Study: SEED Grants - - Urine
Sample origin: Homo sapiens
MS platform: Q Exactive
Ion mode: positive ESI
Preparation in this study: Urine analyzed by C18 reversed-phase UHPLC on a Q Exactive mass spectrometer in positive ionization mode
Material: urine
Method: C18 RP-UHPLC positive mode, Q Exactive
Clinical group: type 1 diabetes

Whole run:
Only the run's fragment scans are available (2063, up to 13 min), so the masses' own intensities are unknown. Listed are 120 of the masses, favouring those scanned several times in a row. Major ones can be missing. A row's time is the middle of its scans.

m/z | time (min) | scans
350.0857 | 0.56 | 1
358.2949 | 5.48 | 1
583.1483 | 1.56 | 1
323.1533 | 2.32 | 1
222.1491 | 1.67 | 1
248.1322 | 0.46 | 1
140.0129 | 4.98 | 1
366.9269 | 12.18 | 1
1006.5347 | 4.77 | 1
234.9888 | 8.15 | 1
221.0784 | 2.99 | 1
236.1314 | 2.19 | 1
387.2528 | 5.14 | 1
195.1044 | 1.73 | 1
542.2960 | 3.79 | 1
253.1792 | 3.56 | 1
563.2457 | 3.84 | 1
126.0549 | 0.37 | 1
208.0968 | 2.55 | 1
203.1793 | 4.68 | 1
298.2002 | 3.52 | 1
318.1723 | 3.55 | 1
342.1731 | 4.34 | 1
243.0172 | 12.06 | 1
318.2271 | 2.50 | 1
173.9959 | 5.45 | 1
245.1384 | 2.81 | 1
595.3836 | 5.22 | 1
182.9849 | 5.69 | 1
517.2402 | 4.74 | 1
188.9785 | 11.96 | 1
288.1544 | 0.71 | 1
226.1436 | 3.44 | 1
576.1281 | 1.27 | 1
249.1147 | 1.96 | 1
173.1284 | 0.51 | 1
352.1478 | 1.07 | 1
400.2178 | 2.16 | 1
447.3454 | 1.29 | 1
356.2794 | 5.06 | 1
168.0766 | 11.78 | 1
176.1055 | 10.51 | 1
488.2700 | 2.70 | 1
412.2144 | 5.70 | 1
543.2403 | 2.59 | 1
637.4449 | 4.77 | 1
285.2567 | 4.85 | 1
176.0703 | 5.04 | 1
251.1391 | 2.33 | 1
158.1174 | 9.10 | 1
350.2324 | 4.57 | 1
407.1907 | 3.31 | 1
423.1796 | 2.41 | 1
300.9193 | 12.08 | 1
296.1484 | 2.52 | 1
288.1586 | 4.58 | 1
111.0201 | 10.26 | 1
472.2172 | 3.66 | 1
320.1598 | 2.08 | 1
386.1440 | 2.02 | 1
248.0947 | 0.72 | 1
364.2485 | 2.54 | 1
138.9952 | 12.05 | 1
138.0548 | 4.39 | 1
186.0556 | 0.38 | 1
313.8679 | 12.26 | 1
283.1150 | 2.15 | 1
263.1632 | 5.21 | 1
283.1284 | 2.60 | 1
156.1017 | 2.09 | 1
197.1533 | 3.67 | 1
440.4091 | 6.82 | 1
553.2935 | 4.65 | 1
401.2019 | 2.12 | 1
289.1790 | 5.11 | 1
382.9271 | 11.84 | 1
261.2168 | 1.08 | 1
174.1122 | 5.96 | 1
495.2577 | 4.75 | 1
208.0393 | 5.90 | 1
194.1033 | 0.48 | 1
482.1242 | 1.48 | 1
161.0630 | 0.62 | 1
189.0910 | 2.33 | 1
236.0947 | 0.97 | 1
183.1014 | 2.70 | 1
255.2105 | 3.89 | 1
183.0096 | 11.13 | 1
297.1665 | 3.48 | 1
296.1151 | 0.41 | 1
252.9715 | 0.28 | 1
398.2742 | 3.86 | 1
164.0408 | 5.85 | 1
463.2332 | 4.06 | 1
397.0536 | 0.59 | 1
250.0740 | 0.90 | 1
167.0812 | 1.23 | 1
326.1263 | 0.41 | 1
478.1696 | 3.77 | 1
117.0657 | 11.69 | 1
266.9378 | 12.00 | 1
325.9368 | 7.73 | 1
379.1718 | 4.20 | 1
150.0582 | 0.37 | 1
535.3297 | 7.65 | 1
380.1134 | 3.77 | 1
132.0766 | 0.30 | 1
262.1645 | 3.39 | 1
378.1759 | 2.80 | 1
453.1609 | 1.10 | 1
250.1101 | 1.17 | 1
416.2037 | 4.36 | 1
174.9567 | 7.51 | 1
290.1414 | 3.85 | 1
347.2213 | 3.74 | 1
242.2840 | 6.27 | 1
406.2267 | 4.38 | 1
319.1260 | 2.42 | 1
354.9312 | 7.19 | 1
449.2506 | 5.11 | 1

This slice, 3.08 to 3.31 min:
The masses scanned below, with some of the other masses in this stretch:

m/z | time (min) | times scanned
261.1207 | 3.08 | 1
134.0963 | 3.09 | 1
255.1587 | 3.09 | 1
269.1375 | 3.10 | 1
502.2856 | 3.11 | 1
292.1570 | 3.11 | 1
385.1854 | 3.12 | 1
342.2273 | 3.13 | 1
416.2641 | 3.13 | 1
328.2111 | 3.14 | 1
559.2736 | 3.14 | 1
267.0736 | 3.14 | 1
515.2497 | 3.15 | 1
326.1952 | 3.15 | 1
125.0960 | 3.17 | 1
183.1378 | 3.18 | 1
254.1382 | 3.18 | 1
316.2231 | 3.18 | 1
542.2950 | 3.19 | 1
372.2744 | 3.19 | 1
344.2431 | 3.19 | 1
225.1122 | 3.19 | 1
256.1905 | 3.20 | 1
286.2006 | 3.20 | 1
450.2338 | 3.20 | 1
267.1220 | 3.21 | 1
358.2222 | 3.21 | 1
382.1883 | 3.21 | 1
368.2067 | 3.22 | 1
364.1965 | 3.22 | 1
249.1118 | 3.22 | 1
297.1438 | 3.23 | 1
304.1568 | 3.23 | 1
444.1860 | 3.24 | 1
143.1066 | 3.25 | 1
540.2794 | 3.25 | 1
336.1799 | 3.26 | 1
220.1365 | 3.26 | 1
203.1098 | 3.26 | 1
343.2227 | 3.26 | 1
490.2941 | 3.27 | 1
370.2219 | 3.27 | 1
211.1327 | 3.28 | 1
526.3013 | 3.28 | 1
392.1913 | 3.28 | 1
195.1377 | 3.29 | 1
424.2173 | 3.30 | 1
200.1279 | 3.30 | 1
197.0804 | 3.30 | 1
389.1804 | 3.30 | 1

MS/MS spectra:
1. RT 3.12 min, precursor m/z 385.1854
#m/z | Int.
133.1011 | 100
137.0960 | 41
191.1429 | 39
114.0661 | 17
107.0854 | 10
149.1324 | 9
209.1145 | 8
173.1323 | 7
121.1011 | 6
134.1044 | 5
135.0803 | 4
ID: Likely formula C19H28O8 ([M+H]+, ion C19H29O8+). (p = 0.92). Likely class: Fatty Acyls.
Assigned peaks: 191.1429 = C13H19O+; 173.1323 = C13H17+; 149.1324 = C11H17+; 137.0960 = C9H13O+; 135.0803 = C9H11O+; 133.1011 = C10H13+; 121.1011 = C9H13+; 107.0854 = C8H11+
Chance of each structure for C19H28O8 [M+H]+: 0.13 CC1=CC(=O)CC(C)(C)C1C=CC(C)OC1OC(C(=O)O)C(O)C(O)C1O (in silico); 0.87 something else

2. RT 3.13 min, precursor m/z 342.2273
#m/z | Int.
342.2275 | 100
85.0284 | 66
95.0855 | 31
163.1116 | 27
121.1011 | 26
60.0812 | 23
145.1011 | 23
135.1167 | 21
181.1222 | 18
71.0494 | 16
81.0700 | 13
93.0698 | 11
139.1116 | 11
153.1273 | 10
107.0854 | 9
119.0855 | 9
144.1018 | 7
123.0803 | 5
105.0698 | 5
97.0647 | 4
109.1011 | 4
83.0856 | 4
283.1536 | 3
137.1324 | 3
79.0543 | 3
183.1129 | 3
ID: Lipid: CAR 11:2;O (C18H31NO5, [M+H]+). The places of the oxygens and of any double bond are not determined.
Assigned peaks: 342.2275 = C18H32NO5+ (precursor); 283.1536 = C15H23O5+ loss of C3H9N; 181.1222 = C11H17O2+; 163.1116 = C11H15O+; 153.1273 = C10H17O+; 145.1011 = C11H13+; 144.1018 = C7H14NO2+; 139.1116 = C9H15O+; 137.1324 = C10H17+; 135.1167 = C10H15+; 123.0803 = C8H11O+; 121.1011 = C9H13+; 119.0855 = C9H11+; 109.1011 = C8H13+; 107.0854 = C8H11+; 105.0698 = C8H9+; 97.0647 = C6H9O+; 95.0855 = C7H11+; 93.0698 = C7H9+; 85.0284 = C4H5O2+; 83.0856 = C6H11+; 81.0700 = C6H9+; 79.0543 = C6H7+; 71.0494 = C4H7O+; 60.0812 = C3H10N+

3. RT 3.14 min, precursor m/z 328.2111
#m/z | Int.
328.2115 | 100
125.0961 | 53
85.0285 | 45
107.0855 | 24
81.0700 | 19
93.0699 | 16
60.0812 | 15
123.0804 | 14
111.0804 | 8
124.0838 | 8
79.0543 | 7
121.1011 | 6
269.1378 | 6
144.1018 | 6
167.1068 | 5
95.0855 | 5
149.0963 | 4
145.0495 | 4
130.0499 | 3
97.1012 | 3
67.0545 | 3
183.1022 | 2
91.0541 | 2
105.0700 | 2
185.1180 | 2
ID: Lipid: CAR 10:2;O (C17H29NO5, [M+H]+).
Assigned peaks: 328.2115 = C17H30NO5+ (precursor); 269.1378 = C14H21O5+ loss of C3H9N; 185.1180 = C10H17O3+; 183.1022 = C10H15O3+; 167.1068 = C10H15O2+; 149.0963 = C10H13O+; 145.0495 = C6H9O4+; 144.1018 = C7H14NO2+; 130.0499 = C5H8NO3+; 125.0961 = C8H13O+; 123.0804 = C8H11O+; 121.1011 = C9H13+; 111.0804 = C7H11O+; 107.0855 = C8H11+; 105.0700 = C8H9+; 97.1012 = C7H13+; 95.0855 = C7H11+; 93.0699 = C7H9+; 91.0541 = C7H7+; 85.0285 = C4H5O2+; 81.0700 = C6H9+; 79.0543 = C6H7+; 67.0545 = C5H7+; 60.0812 = C3H10N+

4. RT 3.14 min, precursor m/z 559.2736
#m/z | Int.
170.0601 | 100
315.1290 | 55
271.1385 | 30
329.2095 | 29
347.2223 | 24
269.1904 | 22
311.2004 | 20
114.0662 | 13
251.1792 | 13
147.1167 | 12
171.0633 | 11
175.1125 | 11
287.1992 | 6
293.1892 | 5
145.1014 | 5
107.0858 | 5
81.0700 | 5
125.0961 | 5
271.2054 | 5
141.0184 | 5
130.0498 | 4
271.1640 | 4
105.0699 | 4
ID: Best ion formula, uncertain: C27H43O12+. (p = 0.61).
Assigned peaks: 347.2223 = C21H31O4+; 329.2095 = C21H29O3+; 315.1290 = C11H23O10+; 293.1892 = C21H25O+; 287.1992 = C19H27O2+; 271.2054 = C19H27O+; 271.1385 = C10H23O8+; 269.1904 = C19H25O+; 251.1792 = C19H23+; 175.1125 = C12H15O+; 147.1167 = C11H15+; 145.1014 = C11H13+; 141.0184 = C6H5O4+; 125.0961 = C8H13O+; 107.0858 = C8H11+; 105.0699 = C8H9+; 81.0700 = C6H9+

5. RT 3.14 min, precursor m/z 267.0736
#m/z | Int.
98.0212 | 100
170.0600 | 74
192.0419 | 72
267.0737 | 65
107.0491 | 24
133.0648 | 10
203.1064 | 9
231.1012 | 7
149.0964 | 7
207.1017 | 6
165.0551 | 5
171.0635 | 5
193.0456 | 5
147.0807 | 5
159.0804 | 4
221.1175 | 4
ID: Likely formula C13H12N2O3 ([M+Na]+, ion C13H12N2NaO3+). (p = 0.96).
Assigned peaks: 267.0737 = C13H12N2NaO3+ (precursor); 192.0419 = C11H7NNaO+ loss of C2H5NO2; 170.0600 = C11H8NO+ loss of C2H4NNaO2; 165.0551 = C9H9O3+; 159.0804 = C11H11O+; 147.0807 = C10H11O+; 133.0648 = C9H9O+; 107.0491 = C7H7O+; 98.0212 = C2H5NNaO2+
Chance of each structure for C13H12N2O3 [M+Na]+: 0.18 Indolyl-3-acryloylglycine, O=C(O)CNC(=O)C=Cc1c[nH]c2ccccc12; 0.18 2-[3-(1H-indol-2-yl)prop-2-enoylamino]acetic acid, O=C(O)CNC(=O)C=Cc1cc2ccccc2[nH]1; 0.64 something else

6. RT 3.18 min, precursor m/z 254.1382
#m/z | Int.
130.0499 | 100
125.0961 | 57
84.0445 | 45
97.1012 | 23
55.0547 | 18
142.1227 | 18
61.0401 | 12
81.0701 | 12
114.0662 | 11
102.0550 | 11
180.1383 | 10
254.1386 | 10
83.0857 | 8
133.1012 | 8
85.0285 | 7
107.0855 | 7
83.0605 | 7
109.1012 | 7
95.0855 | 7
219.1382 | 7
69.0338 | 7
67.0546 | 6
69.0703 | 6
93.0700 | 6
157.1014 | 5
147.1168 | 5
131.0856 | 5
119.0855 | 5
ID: Ion formula C13H20NO4+; adduct and structure open. (p = 0.99). Likely class: Carboxylic acids and derivatives.
Assigned peaks: 254.1386 = C13H20NO4+ (precursor); 180.1383 = C11H18NO+ loss of C2H2O3; 157.1014 = C12H13+; 147.1168 = C11H15+; 142.1227 = C8H16NO+; 133.1012 = C10H13+; 131.0856 = C10H11+; 130.0499 = C5H8NO3+; 125.0961 = C8H13O+; 119.0855 = C9H11+; 109.1012 = C8H13+; 107.0855 = C8H11+; 102.0550 = C4H8NO2+; 97.1012 = C7H13+; 95.0855 = C7H11+; 93.0700 = C7H9+; 85.0285 = C4H5O2+; 84.0445 = C4H6NO+; 83.0857 = C6H11+; 81.0701 = C6H9+; 69.0703 = C5H9+; 69.0338 = C4H5O+; 67.0546 = C5H7+; 55.0547 = C4H7+

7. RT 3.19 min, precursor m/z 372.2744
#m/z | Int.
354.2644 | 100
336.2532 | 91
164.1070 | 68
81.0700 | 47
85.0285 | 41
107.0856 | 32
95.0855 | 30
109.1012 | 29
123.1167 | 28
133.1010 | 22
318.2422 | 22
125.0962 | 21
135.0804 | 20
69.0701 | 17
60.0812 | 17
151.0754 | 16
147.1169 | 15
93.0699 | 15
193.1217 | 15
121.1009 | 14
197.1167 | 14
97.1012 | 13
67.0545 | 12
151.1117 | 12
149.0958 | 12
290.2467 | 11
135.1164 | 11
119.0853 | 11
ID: Level 3: CAR 13:1;O | C20H37NO5 | [M+H]+.
Assigned peaks: 354.2644 = C20H36NO4+ loss of H2O; 336.2532 = C20H34NO3+ loss of 2 H2O; 318.2422 = C20H32NO2+ loss of 3 H2O; 290.2467 = C19H32NO+; 197.1167 = C11H17O3+; 193.1217 = C12H17O2+; 164.1070 = C10H14NO+; 151.1117 = C10H15O+; 151.0754 = C9H11O2+; 149.0958 = C10H13O+; 147.1169 = C11H15+; 135.1164 = C10H15+; 135.0804 = C9H11O+; 133.1010 = C10H13+; 125.0962 = C8H13O+; 123.1167 = C9H15+; 121.1009 = C9H13+; 119.0853 = C9H11+; 109.1012 = C8H13+; 107.0856 = C8H11+; 97.1012 = C7H13+; 95.0855 = C7H11+; 93.0699 = C7H9+; 85.0285 = C4H5O2+; 81.0700 = C6H9+; 69.0701 = C5H9+; 67.0545 = C5H7+; 60.0812 = C3H10N+

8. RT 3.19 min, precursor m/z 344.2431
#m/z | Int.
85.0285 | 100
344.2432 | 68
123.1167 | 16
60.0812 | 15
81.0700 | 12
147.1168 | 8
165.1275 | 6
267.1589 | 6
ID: Fragments are those of a acylcarnitine. Mass fits CAR 11:1;O, C18H33NO5, as [M+H]+. Only the carbons, unsaturation and extra oxygens of the chain are known.
Assigned peaks: 344.2432 = C18H34NO5+ (precursor); 267.1589 = C15H23O4+; 165.1275 = C11H17O+; 147.1168 = C11H15+; 123.1167 = C9H15+; 85.0285 = C4H5O2+; 81.0700 = C6H9+; 60.0812 = C3H10N+

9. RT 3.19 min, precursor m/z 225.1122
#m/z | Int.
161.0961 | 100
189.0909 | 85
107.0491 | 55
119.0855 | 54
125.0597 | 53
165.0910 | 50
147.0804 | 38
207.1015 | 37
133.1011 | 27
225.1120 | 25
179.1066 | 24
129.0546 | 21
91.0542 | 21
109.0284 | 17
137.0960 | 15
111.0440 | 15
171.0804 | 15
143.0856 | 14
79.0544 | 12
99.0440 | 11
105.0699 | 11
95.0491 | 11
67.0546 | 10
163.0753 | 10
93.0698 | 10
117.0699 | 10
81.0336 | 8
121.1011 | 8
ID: Ion formula C12H17O4+; adduct and structure open. (p = 1.00).
Assigned peaks: 225.1120 = C12H17O4+ (precursor); 207.1015 = C12H15O3+ loss of H2O; 189.0909 = C12H13O2+ loss of 2 H2O; 179.1066 = C11H15O2+ loss of CH2O2; 171.0804 = C12H11O+ loss of 3 H2O; 165.0910 = C10H13O2+ loss of C2H4O2; 163.0753 = C10H11O2+ loss of C2H6O2; 161.0961 = C11H13O+ loss of CH2O2 + H2O; 147.0804 = C10H11O+ loss of C2H6O3; 143.0856 = C11H11+; 137.0960 = C9H13O+ loss of C3H4O3; 133.1011 = C10H13+ loss of C2H4O4; 129.0546 = C6H9O3+ loss of C6H8O; 125.0597 = C7H9O2+; 121.1011 = C9H13+; 119.0855 = C9H11+; 117.0699 = C9H9+; 111.0440 = C6H7O2+; 109.0284 = C6H5O2+; 107.0491 = C7H7O+; 105.0699 = C8H9+; 99.0440 = C5H7O2+; 95.0491 = C6H7O+; 93.0698 = C7H9+; 91.0542 = C7H7+; 81.0336 = C5H5O+; 79.0544 = C6H7+; 67.0546 = C5H7+

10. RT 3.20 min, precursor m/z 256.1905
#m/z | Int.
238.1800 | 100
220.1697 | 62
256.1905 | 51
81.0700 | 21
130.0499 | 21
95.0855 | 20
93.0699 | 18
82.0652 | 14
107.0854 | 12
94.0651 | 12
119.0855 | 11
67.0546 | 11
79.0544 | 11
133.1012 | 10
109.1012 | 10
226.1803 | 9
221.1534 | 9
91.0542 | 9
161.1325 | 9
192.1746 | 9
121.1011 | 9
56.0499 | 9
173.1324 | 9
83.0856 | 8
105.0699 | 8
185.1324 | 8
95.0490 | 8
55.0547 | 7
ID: Ion formula C14H26NO3+; adduct and structure open. (p = 0.99).
Assigned peaks: 256.1905 = C14H26NO3+ (precursor); 238.1800 = C14H24NO2+ loss of H2O; 226.1803 = C13H24NO2+ loss of CH2O; 221.1534 = C14H21O2+ loss of H2O + NH3; 220.1697 = C14H22NO+ loss of 2 H2O; 192.1746 = C13H22N+ loss of CH2O2 + H2O; 185.1324 = C14H17+; 173.1324 = C13H17+; 161.1325 = C12H17+; 133.1012 = C10H13+; 130.0499 = C5H8NO3+; 121.1011 = C9H13+; 119.0855 = C9H11+; 109.1012 = C8H13+; 107.0854 = C8H11+; 105.0699 = C8H9+; 95.0855 = C7H11+; 95.0490 = C6H7O+; 94.0651 = C6H8N+; 93.0699 = C7H9+; 91.0542 = C7H7+; 83.0856 = C6H11+; 82.0652 = C5H8N+; 81.0700 = C6H9+; 79.0544 = C6H7+; 67.0546 = C5H7+; 56.0499 = C3H6N+; 55.0547 = C4H7+

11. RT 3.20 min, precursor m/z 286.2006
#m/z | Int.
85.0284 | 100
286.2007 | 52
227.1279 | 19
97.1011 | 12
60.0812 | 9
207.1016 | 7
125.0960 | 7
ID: acylcarnitine; CAR 8:1; C15H27NO4; [M+H]+. Double-bond position and branching are not determined.
Assigned peaks: 286.2007 = C15H28NO4+ (precursor); 227.1279 = C12H19O4+ loss of C3H9N; 125.0960 = C8H13O+; 97.1011 = C7H13+; 85.0284 = C4H5O2+; 60.0812 = C3H10N+

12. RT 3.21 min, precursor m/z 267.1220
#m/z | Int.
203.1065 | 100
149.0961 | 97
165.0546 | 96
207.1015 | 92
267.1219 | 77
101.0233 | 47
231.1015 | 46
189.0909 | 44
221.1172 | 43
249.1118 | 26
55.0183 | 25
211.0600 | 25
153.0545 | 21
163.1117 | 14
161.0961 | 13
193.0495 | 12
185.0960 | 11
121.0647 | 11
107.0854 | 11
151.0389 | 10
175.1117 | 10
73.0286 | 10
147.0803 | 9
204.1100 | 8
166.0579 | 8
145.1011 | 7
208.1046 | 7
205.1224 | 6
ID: Best ion formula, uncertain: C14H19O5+. (p = 0.79).
Assigned peaks: 267.1219 = C14H19O5+ (precursor); 249.1118 = C14H17O4+ loss of H2O; 231.1015 = C14H15O3+ loss of 2 H2O; 221.1172 = C13H17O3+ loss of CH2O2; 211.0600 = C10H11O5+ loss of C4H8; 207.1015 = C12H15O3+ loss of C2H4O2; 205.1224 = C13H17O2+ loss of CH2O3; 203.1065 = C13H15O2+ loss of CH2O2 + H2O; 193.0495 = C10H9O4+ loss of C4H10O; 189.0909 = C12H13O2+ loss of C2H6O3; 185.0960 = C13H13O+; 175.1117 = C12H15O+ loss of C2H4O4; 165.0546 = C9H9O3+; 163.1117 = C11H15O+; 161.0961 = C11H13O+; 153.0545 = C8H9O3+; 151.0389 = C8H7O3+; 149.0961 = C10H13O+; 147.0803 = C10H11O+; 145.1011 = C11H13+; 121.0647 = C8H9O+; 107.0854 = C8H11+; 101.0233 = C4H5O3+; 73.0286 = C3H5O2+; 55.0183 = C3H3O+

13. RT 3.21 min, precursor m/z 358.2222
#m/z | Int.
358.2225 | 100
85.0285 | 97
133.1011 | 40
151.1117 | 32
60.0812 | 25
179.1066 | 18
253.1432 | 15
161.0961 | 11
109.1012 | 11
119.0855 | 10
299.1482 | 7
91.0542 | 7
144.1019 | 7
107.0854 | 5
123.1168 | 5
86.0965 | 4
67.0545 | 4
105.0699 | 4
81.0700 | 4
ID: CAR 11:2;O2, C18H31NO6, [M+H]+; acylcarnitine by its class-specific fragments. The places of the oxygens and of any double bond are not determined.
Assigned peaks: 358.2225 = C18H32NO6+ (precursor); 299.1482 = C15H23O6+ loss of C3H9N; 253.1432 = C14H21O4+; 179.1066 = C11H15O2+; 161.0961 = C11H13O+; 151.1117 = C10H15O+; 144.1019 = C7H14NO2+; 133.1011 = C10H13+; 123.1168 = C9H15+; 119.0855 = C9H11+; 109.1012 = C8H13+; 107.0854 = C8H11+; 105.0699 = C8H9+; 91.0542 = C7H7+; 86.0965 = C5H12N+; 85.0285 = C4H5O2+; 81.0700 = C6H9+; 67.0545 = C5H7+; 60.0812 = C3H10N+

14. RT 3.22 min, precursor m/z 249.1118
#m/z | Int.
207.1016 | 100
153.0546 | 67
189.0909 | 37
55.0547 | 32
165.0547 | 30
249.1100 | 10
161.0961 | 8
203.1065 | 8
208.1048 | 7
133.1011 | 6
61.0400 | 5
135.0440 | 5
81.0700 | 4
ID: Ion formula C14H17O4+; adduct and structure open. (p = 1.00).
Assigned peaks: 249.1100 = C14H17O4+ (precursor); 207.1016 = C12H15O3+ loss of C2H2O; 203.1065 = C13H15O2+ loss of CH2O2; 189.0909 = C12H13O2+ loss of C2H4O2; 165.0547 = C9H9O3+ loss of C5H8O; 161.0961 = C11H13O+ loss of C3H4O3; 153.0546 = C8H9O3+ loss of C6H8O; 135.0440 = C8H7O2+; 133.1011 = C10H13+; 81.0700 = C6H9+; 55.0547 = C4H7+

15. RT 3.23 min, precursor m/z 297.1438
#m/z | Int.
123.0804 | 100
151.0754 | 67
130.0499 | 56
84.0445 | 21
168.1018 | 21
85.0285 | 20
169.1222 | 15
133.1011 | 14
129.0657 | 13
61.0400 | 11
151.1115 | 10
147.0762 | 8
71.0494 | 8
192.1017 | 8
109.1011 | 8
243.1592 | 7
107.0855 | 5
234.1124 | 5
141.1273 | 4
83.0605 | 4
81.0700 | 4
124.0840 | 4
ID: Ion formula C14H21N2O5+; adduct and structure open. (p = 0.91). Likely class: Carboxylic acids and derivatives.
Assigned peaks: 234.1124 = C13H16NO3+ loss of CH5NO2; 192.1017 = C11H14NO2+; 169.1222 = C10H17O2+; 168.1018 = C9H14NO2+; 151.1115 = C10H15O+; 151.0754 = C9H11O2+; 147.0762 = C5H11N2O3+; 141.1273 = C9H17O+; 133.1011 = C10H13+; 130.0499 = C5H8NO3+; 129.0657 = C5H9N2O2+; 123.0804 = C8H11O+; 109.1011 = C8H13+; 107.0855 = C8H11+; 85.0285 = C4H5O2+; 84.0445 = C4H6NO+; 83.0605 = C4H7N2+; 81.0700 = C6H9+; 71.0494 = C4H7O+

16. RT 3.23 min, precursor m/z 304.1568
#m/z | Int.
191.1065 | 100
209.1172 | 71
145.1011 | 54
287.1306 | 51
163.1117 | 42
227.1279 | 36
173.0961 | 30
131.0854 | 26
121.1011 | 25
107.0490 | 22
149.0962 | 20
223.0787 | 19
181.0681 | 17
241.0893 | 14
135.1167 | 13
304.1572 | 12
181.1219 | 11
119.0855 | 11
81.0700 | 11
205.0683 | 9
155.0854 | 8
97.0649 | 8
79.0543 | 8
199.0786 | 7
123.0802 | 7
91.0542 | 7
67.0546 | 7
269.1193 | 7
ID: Formula only (level 4): ion C14H26NO4S+; adduct uncertain.
Assigned peaks: 304.1572 = C14H26NO4S+ (precursor); 287.1306 = C14H23O4S+ loss of NH3; 269.1193 = C14H21O3S+ loss of H2O + NH3; 241.0893 = C12H17O3S+; 227.1279 = C12H19O4+ loss of C2H7NS; 223.0787 = C12H15O2S+; 209.1172 = C12H17O3+; 205.0683 = C12H13OS+; 199.0786 = C10H15O2S+; 191.1065 = C12H15O2+; 181.1219 = C11H17O2+; 173.0961 = C12H13O+; 163.1117 = C11H15O+; 155.0854 = C12H11+; 149.0962 = C10H13O+; 145.1011 = C11H13+; 135.1167 = C10H15+; 131.0854 = C10H11+; 123.0802 = C8H11O+; 121.1011 = C9H13+; 119.0855 = C9H11+; 107.0490 = C7H7O+; 97.0649 = C6H9O+; 91.0542 = C7H7+; 81.0700 = C6H9+; 79.0543 = C6H7+; 67.0546 = C5H7+

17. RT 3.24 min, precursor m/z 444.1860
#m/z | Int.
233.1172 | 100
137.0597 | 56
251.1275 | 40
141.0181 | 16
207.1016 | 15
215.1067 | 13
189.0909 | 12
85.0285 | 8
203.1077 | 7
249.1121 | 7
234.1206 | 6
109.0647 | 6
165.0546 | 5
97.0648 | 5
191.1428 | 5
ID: Likely formula C20H26O10 ([M+NH4]+, ion C20H30NO10+). (p = 0.97). Likely class: Organooxygen compounds.
Assigned peaks: 251.1275 = C14H19O4+; 249.1121 = C14H17O4+; 233.1172 = C14H17O3+; 215.1067 = C14H15O2+; 207.1016 = C12H15O3+; 191.1428 = C13H19O+; 189.0909 = C12H13O2+; 165.0546 = C9H9O3+; 141.0181 = C6H5O4+; 137.0597 = C8H9O2+; 109.0647 = C7H9O+; 97.0648 = C6H9O+; 85.0285 = C4H5O2+
Chance of each structure for C20H26O10 [M+NH4]+: 0.14 delta-CEHC glucuronide, Cc1cc(OC2OC(C(=O)O)C(O)C(O)C2O)cc2c1OC(C)(CCC(=O)O)CC2; 0.86 something else

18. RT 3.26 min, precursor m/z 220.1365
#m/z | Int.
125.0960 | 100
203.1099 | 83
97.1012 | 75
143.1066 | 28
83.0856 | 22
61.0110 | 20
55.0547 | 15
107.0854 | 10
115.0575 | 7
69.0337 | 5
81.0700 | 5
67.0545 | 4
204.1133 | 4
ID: Ion formula C10H22NO2S+; adduct and structure open. (p = 0.96). Likely class: Lactones.
Assigned peaks: 203.1099 = C10H19O2S+ loss of NH3; 143.1066 = C8H15O2+ loss of C2H7NS; 125.0960 = C8H13O+; 115.0575 = C6H11S+; 107.0854 = C8H11+; 97.1012 = C7H13+; 83.0856 = C6H11+; 81.0700 = C6H9+; 69.0337 = C4H5O+; 67.0545 = C5H7+; 61.0110 = C2H5S+; 55.0547 = C4H7+

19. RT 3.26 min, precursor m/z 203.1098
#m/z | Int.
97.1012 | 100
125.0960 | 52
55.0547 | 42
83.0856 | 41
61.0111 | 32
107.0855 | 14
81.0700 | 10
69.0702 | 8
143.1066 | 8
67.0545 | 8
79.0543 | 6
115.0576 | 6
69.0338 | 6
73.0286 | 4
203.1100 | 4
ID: Ion formula C10H19O2S+; adduct and structure open. (p = 0.98).
Assigned peaks: 203.1100 = C10H19O2S+ (precursor); 143.1066 = C8H15O2+ loss of C2H4S; 125.0960 = C8H13O+ loss of C2H6OS; 115.0576 = C6H11S+ loss of C4H8O2; 107.0855 = C8H11+; 97.1012 = C7H13+; 83.0856 = C6H11+; 81.0700 = C6H9+; 79.0543 = C6H7+; 73.0286 = C3H5O2+; 69.0702 = C5H9+; 69.0338 = C4H5O+; 67.0545 = C5H7+; 61.0111 = C2H5S+; 55.0547 = C4H7+

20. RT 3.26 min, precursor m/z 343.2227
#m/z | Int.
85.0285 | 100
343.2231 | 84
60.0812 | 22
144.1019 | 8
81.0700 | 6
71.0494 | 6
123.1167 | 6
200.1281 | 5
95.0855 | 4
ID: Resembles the [M+H]+ spectrum of CAR 8:1 (m/z 286.2013); the precursor differs by +C2H3NO. Formula C17H30N2O5, [M+H]+. The link is tentative.
Assigned peaks: 343.2231 = C17H31N2O5+ (precursor); 200.1281 = C10H18NO3+; 144.1019 = C7H14NO2+; 85.0285 = C4H5O2+; 60.0812 = C3H10N+

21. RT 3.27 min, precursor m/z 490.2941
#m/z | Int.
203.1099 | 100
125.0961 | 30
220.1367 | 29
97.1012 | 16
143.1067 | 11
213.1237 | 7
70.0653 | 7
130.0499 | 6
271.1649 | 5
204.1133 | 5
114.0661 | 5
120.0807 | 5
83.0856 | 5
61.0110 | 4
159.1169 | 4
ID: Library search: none. Ranked ion formulas (unconfirmed): C23H44N3O6S+, score 0.46. Fragments with one fitting formula: 143.1067 C8H15O2+, 130.0499 C5H8NO3+, 125.0961 C8H13O+, 120.0807 C8H10N+, 114.0661 C4H8N3O+, 97.1012 C7H13+, 70.0653 C4H8N+.

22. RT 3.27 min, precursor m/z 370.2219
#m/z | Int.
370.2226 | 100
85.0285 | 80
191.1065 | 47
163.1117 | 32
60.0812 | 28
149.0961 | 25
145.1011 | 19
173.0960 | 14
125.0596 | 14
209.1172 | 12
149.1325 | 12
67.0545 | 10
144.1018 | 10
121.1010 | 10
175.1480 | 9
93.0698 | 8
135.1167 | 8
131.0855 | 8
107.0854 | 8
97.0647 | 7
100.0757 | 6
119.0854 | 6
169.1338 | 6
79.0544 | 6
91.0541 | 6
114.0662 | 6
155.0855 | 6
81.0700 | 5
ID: Level 3: CAR 12:3;O2 | C19H31NO6 | [M+H]+. The places of the oxygens and of any double bond are not determined.
Assigned peaks: 370.2226 = C19H32NO6+ (precursor); 209.1172 = C12H17O3+; 191.1065 = C12H15O2+; 175.1480 = C13H19+; 173.0960 = C12H13O+; 163.1117 = C11H15O+; 155.0855 = C12H11+; 149.1325 = C11H17+; 149.0961 = C10H13O+; 145.1011 = C11H13+; 144.1018 = C7H14NO2+; 135.1167 = C10H15+; 131.0855 = C10H11+; 125.0596 = C7H9O2+; 121.1010 = C9H13+; 119.0854 = C9H11+; 107.0854 = C8H11+; 100.0757 = C5H10NO+; 97.0647 = C6H9O+; 93.0698 = C7H9+; 91.0541 = C7H7+; 85.0285 = C4H5O2+; 81.0700 = C6H9+; 79.0544 = C6H7+; 67.0545 = C5H7+; 60.0812 = C3H10N+

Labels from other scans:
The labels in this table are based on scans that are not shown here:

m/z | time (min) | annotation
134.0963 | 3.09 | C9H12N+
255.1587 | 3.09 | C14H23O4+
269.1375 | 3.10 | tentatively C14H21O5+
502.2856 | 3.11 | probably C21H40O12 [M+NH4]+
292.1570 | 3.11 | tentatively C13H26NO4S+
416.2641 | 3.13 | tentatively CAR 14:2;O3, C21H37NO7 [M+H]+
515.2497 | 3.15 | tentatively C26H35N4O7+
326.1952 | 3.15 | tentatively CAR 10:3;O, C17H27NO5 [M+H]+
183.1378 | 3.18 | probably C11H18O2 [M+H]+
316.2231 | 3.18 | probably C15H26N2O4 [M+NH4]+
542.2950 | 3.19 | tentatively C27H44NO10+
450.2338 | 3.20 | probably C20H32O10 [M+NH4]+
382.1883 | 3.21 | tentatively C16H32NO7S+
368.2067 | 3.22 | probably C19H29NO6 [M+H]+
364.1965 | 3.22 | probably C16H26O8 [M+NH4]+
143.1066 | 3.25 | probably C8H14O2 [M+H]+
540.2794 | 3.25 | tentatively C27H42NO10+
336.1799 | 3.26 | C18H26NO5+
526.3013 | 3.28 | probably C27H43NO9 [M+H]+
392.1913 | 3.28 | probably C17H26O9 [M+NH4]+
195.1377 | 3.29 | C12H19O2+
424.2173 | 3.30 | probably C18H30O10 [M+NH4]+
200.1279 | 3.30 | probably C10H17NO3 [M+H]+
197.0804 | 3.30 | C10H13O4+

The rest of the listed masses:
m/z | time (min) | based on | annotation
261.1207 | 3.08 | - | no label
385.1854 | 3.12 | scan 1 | probably C19H28O8 [M+H]+
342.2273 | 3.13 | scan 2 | CAR 11:2;O, C18H31NO5 [M+H]+
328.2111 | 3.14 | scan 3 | CAR 10:2;O, C17H29NO5 [M+H]+
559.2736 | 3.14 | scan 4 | tentatively C27H43O12+
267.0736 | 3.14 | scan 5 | probably C13H12N2O3 [M+Na]+
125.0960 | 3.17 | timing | probably [M+H-H2O]+ of the molecule that gives 143.1066 (C8H14O2)
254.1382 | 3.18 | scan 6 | C13H20NO4+
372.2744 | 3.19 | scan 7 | CAR 13:1;O, C20H37NO5 [M+H]+
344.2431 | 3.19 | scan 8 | CAR 11:1;O, C18H33NO5 [M+H]+
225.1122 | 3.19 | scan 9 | C12H17O4+
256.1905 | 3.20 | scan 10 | C14H26NO3+
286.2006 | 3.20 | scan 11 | CAR 8:1, C15H27NO4 [M+H]+
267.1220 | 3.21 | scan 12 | tentatively C14H19O5+
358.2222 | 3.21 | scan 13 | CAR 11:2;O2, C18H31NO6 [M+H]+
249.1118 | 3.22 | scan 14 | C14H17O4+
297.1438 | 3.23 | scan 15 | C14H21N2O5+
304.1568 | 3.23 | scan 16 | C14H26NO4S+
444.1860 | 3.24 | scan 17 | probably C20H26O10 [M+NH4]+
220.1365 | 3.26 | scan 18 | C10H22NO2S+
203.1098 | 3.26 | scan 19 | C10H19O2S+
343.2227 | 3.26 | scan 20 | probably C17H30N2O5 [M+H]+
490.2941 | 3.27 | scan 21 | no label
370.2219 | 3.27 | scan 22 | CAR 12:3;O2, C19H31NO6 [M+H]+
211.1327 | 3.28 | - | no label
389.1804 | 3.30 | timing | probably [M+H-H2O]+ of the molecule that gives 424.2173 (C18H30O10)

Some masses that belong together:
- At 3.25 min, 2 masses probably come from one molecule, C8H14O2: 143.1066 [M+H]+ and 125.0960 [M+H-H2O]+.
- At 3.30 min, 2 masses probably come from one molecule, C18H30O10: 424.2173 [M+NH4]+ and 389.1804 [M+H-H2O]+.